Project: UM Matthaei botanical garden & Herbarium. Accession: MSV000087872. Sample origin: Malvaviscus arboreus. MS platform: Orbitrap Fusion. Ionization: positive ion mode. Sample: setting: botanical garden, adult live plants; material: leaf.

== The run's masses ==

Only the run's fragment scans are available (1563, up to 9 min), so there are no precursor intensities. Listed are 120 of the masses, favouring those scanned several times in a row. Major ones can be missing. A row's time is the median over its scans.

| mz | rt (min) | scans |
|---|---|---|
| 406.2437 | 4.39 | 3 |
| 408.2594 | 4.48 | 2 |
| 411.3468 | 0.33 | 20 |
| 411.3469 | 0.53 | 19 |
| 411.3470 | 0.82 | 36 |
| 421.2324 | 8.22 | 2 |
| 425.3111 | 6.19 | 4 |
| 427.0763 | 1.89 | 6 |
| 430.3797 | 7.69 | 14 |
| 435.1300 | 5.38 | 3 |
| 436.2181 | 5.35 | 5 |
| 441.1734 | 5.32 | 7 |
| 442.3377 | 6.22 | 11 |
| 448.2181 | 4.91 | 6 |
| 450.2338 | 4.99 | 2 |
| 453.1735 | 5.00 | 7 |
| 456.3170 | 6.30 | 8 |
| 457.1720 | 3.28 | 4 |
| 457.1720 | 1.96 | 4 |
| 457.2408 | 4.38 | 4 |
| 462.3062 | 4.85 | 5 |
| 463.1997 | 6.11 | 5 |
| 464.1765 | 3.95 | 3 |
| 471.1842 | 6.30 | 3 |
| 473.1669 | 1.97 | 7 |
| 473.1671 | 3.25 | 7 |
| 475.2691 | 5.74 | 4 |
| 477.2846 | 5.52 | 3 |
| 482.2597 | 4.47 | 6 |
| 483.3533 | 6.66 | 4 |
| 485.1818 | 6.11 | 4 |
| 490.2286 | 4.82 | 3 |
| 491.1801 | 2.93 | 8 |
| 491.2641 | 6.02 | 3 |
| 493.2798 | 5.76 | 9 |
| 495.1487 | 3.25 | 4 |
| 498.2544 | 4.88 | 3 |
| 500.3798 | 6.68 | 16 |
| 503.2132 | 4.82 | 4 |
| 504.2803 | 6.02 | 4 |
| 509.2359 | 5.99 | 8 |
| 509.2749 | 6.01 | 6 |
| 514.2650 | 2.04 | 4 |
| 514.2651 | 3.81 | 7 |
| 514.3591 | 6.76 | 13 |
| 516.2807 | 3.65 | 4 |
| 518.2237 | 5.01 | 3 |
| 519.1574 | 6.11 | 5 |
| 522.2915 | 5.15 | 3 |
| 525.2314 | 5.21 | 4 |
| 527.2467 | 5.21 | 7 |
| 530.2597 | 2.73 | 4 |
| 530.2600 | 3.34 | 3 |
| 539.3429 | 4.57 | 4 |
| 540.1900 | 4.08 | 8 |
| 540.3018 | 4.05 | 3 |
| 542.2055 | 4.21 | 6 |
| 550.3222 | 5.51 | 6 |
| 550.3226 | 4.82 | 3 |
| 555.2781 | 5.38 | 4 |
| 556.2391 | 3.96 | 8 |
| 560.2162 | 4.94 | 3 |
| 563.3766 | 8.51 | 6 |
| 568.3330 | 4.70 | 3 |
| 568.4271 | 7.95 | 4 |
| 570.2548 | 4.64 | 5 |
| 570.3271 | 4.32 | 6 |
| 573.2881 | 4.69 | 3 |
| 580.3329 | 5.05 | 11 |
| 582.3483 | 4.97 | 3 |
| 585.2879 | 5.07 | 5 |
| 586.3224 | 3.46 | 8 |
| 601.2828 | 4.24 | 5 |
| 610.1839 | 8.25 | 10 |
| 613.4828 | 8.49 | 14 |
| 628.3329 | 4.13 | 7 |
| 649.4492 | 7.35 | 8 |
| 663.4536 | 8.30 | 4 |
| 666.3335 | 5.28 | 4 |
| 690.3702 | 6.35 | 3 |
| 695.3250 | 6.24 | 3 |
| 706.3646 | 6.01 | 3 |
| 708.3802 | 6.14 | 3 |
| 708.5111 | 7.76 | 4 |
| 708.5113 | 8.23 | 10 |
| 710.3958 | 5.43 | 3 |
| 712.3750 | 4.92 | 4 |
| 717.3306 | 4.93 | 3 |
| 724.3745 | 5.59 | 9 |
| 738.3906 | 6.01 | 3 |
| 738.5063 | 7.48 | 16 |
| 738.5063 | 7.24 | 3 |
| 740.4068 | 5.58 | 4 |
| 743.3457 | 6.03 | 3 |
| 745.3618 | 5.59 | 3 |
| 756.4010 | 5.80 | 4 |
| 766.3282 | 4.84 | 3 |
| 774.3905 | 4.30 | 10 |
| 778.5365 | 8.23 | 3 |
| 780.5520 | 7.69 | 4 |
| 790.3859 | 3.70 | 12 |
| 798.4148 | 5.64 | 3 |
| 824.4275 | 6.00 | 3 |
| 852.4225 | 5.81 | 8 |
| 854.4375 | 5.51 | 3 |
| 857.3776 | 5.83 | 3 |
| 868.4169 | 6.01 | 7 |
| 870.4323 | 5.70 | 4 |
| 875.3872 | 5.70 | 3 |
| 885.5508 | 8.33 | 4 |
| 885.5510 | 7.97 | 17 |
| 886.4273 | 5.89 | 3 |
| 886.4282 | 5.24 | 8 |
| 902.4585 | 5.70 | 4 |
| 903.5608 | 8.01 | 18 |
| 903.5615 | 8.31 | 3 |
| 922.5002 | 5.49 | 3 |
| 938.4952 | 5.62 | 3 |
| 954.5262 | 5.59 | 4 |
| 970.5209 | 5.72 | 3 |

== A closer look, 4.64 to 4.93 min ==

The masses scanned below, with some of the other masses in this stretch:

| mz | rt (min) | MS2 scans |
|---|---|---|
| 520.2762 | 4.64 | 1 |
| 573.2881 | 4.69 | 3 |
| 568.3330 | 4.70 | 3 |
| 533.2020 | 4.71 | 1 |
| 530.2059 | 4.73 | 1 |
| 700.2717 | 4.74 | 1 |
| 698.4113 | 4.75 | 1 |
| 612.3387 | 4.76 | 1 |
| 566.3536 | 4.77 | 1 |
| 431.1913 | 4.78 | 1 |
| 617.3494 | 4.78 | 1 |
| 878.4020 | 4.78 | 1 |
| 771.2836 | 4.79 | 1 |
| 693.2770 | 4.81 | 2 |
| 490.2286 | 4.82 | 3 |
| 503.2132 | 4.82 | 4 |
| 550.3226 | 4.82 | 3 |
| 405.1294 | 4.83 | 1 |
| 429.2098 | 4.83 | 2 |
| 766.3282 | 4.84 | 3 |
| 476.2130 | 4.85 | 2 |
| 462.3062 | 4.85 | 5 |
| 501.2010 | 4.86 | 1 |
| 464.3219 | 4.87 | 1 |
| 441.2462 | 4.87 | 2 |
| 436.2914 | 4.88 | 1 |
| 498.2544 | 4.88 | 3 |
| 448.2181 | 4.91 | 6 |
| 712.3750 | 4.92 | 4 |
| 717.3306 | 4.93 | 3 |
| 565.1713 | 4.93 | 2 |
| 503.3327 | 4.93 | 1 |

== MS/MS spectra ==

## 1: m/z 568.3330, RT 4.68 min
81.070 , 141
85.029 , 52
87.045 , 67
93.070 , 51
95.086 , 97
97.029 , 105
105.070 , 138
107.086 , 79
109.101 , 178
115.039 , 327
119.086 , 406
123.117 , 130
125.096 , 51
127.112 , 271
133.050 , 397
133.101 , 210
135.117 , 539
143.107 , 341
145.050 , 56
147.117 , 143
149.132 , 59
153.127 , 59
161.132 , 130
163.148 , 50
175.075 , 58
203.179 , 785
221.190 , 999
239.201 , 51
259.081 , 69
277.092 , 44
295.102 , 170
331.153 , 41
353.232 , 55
Peaks explained: 221.190 C15H25O+, 203.179 C15H23+, 135.117 C10H15+. C26H50NO12+; most likely C26H46O12 as [M+NH4]+. No structure assigned.

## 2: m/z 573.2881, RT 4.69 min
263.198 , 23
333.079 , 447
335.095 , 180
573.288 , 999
Comes out with scan 1, and together they fit one molecule, C26H46O12, as [M+NH4]+ there and [M+Na]+ here. The ion is then C26H46NaO12+.

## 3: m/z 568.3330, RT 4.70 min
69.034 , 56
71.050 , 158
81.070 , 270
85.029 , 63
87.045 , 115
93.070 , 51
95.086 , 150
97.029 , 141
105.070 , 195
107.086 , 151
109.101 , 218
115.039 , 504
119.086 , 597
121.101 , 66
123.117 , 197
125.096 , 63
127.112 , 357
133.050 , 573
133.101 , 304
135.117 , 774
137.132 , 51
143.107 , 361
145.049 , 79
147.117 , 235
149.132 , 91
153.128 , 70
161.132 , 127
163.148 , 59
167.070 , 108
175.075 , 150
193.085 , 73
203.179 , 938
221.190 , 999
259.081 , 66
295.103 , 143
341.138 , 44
C26H50NO12+; most likely C26H46O12 as [M+NH4]+. No structure assigned.

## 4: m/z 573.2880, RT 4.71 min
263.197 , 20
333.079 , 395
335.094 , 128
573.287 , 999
Elutes with scan 1, and together they fit one molecule, C26H46O12, as [M+NH4]+ there and [M+Na]+ here. So this ion is probably C26H46NaO12+.

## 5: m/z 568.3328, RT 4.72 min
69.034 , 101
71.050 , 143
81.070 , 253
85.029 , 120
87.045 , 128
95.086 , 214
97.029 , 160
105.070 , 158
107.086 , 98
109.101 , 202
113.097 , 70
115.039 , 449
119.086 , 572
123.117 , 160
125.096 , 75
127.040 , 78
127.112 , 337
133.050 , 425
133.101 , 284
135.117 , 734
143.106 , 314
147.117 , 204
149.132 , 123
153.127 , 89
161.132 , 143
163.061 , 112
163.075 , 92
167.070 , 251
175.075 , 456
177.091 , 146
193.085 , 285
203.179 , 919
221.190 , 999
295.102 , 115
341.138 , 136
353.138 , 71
Assigned product ions: 221.190 C15H25O+, 203.179 C15H23+, 135.117 C10H15+, 119.086 C9H11+. C26H50NO12+; most likely C26H46O12 as [M+NH4]+. No structure assigned.

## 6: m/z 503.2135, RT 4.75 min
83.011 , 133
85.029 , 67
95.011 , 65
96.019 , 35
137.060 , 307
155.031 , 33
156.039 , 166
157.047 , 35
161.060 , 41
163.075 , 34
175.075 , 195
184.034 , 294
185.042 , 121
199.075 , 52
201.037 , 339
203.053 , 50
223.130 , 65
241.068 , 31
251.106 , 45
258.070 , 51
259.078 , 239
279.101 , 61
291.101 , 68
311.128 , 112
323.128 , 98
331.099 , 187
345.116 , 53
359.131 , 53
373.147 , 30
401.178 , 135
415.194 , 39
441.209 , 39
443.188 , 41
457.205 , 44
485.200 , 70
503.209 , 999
Fragments with one fitting formula: 96.019 C3H2N3O+, 85.029 C4H5O2+.

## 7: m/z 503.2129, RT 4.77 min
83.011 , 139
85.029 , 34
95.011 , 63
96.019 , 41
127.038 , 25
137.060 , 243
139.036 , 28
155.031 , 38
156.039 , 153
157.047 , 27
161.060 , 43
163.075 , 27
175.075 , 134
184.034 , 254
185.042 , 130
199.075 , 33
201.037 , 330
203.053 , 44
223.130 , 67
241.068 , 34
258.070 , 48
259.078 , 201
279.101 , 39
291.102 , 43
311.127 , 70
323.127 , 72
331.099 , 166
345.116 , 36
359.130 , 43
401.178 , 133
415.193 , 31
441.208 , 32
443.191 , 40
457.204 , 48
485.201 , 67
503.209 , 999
Mass differences fit C2H4O2 to 443.191. Ion formula probably C21H36NaO12+. This scan alone may not settle the call.

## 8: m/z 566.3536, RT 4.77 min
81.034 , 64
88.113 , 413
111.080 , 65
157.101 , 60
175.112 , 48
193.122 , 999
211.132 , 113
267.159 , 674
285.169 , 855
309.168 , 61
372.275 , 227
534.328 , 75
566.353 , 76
Fragments with one fitting formula: 157.101 C12H13+, 88.113 C5H14N+, 81.034 C5H5O+. Ranked ion formulas (unconfirmed): C27H52NO11+, score 0.75.

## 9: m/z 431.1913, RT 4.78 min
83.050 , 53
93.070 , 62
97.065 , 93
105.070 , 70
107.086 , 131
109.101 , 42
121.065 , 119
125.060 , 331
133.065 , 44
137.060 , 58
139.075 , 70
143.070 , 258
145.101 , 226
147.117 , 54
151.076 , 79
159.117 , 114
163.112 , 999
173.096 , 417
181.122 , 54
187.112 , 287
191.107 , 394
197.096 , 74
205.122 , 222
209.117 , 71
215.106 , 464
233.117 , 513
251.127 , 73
C20H31O10+; most likely C20H30O10 as [M+H]+. No structure assigned.

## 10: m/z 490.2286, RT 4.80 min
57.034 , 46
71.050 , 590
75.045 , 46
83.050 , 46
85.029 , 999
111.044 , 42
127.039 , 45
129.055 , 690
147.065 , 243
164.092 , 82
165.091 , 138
Tentatively Eugenol rutinoside, C=CCc1ccc(OC2OC(COC3OC(C)C(O)C(O)C3O)C(O)C(O)C2O)c(OC)c1 or a related isomer (C22H32O11, [M+NH4]+).
Structure candidates for C22H32O11 [M+NH4]+, most likely first:
  Eugenol rutinoside, C=CCc1ccc(OC2OC(COC3OC(C)C(O)C(O)C3O)C(O)C(O)C2O)c(OC)c1 (35%)
  something else (65%)

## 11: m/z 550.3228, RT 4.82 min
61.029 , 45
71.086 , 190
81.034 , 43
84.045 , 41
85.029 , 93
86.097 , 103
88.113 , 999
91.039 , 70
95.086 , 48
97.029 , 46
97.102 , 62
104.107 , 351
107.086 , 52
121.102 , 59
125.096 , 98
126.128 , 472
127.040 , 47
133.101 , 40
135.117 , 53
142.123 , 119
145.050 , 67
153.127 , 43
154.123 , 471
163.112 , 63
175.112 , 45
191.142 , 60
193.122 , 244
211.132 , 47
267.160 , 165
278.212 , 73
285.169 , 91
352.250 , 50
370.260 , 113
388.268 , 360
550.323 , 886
Mass differences fit C6H12O6 to 370.260. Ion formula probably C26H48NO11+.

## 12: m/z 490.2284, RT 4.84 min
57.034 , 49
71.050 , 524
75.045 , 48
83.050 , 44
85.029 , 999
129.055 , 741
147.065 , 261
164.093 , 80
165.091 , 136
Tentatively Eugenol rutinoside, C=CCc1ccc(OC2OC(COC3OC(C)C(O)C(O)C3O)C(O)C(O)C2O)c(OC)c1 or a related isomer (C22H32O11, [M+NH4]+).
Structure candidates for C22H32O11 [M+NH4]+, most likely first:
  Eugenol rutinoside, C=CCc1ccc(OC2OC(COC3OC(C)C(O)C(O)C3O)C(O)C(O)C2O)c(OC)c1 (35%)
  something else (65%)

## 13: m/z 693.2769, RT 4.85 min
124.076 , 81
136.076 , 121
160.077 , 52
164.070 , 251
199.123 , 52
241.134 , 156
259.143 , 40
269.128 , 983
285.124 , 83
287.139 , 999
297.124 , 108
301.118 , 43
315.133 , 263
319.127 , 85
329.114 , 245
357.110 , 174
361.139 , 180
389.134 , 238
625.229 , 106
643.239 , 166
C35H41N4O11+; most likely C35H40N4O11 as [M+H]+. No structure assigned.

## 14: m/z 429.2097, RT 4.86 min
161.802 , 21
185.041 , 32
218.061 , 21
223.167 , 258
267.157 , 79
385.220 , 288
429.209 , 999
Mass differences fit CO2 to 385.220, C6H10O5 to 267.157. Ranked ion formulas (unconfirmed): C19H34NaO9+, score 0.45.

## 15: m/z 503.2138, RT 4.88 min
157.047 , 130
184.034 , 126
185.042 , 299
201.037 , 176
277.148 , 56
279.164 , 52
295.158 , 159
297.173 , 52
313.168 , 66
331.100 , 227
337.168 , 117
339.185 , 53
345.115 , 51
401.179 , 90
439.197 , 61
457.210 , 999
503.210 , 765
Mass differences fit CH2O2 to 457.210. Ion formula probably C23H35O12+. This scan alone may not settle the call.

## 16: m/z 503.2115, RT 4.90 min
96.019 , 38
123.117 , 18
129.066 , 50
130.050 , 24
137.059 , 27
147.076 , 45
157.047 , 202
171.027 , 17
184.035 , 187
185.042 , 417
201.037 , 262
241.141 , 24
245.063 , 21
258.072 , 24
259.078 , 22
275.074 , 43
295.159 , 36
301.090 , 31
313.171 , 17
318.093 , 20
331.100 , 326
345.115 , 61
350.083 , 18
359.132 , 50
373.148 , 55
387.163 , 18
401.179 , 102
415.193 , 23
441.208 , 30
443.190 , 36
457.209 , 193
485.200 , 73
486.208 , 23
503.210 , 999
Mass differences fit H2O to 485.200. Ion formula probably C23H35O12+. This scan alone may not settle the call.

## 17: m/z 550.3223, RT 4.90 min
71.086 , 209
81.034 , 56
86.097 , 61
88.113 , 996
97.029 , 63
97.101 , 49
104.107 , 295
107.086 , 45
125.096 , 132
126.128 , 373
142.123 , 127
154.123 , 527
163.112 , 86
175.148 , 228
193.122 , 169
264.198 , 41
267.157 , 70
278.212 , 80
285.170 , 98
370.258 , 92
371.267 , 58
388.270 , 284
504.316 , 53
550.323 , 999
Peaks explained: 154.123 C9H16NO+, 126.128 C8H16N+, 104.107 C5H14NO+, 88.113 C5H14N+. Ion formula probably C26H48NO11+.

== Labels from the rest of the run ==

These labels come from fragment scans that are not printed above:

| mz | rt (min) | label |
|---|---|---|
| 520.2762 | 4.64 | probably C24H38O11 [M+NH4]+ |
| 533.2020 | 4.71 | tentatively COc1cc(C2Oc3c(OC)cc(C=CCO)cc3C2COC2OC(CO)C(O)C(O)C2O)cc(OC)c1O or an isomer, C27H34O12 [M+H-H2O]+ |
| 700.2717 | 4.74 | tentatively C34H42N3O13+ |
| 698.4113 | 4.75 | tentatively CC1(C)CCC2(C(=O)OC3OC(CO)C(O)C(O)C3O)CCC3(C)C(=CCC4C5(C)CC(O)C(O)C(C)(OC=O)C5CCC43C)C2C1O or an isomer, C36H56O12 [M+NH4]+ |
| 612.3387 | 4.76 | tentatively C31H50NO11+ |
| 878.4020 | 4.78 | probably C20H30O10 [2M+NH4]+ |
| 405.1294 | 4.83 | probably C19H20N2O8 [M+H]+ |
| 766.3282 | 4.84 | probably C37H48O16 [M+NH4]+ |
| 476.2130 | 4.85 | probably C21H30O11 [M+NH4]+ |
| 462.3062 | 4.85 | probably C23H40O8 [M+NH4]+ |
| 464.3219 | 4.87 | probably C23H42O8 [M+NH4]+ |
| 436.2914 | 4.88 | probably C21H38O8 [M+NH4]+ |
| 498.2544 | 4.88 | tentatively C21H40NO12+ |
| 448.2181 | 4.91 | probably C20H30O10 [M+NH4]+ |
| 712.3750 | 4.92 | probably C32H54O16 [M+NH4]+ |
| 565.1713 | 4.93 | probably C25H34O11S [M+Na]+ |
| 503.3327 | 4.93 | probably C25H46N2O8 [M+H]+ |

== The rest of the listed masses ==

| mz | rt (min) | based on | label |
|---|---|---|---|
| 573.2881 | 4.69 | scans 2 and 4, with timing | probably [M+Na]+ of the molecule that gives 568.3330 (C26H46O12) |
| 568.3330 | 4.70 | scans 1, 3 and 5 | probably C26H46O12 [M+NH4]+ |
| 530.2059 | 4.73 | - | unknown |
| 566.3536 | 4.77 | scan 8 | unknown |
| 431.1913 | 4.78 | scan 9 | probably C20H30O10 [M+H]+ |
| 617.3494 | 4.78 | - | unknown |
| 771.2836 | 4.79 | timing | probably [M+Na]+ of the molecule that gives 766.3282 (C37H48O16) |
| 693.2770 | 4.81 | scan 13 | probably C35H40N4O11 [M+H]+ |
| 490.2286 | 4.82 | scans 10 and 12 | tentatively Eugenol rutinoside or an isomer, C22H32O11 [M+NH4]+ |
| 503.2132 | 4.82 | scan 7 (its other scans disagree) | tentatively C21H36NaO12+ |
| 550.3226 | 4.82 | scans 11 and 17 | tentatively C26H48NO11+ |
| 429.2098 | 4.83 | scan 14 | unknown |
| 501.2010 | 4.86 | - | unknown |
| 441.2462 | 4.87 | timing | probably [M+Na]+ of the molecule that gives 436.2914 (C21H38O8) |
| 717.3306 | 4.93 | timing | probably [M+Na]+ of the molecule that gives 712.3750 (C32H54O16) |

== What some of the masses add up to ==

- At 4.70 min, 2 masses probably come from one molecule, C26H46O12: 568.3330 [M+NH4]+ and 573.2881 [M+Na]+.
- At 4.84 min, 2 masses probably come from one molecule, C37H48O16: 766.3282 [M+NH4]+ and 771.2836 [M+Na]+.
- At 4.88 min, 2 masses probably come from one molecule, C21H38O8: 436.2914 [M+NH4]+ and 441.2462 [M+Na]+.
- At 4.92 min, 2 masses probably come from one molecule, C32H54O16: 712.3750 [M+NH4]+ and 717.3306 [M+Na]+.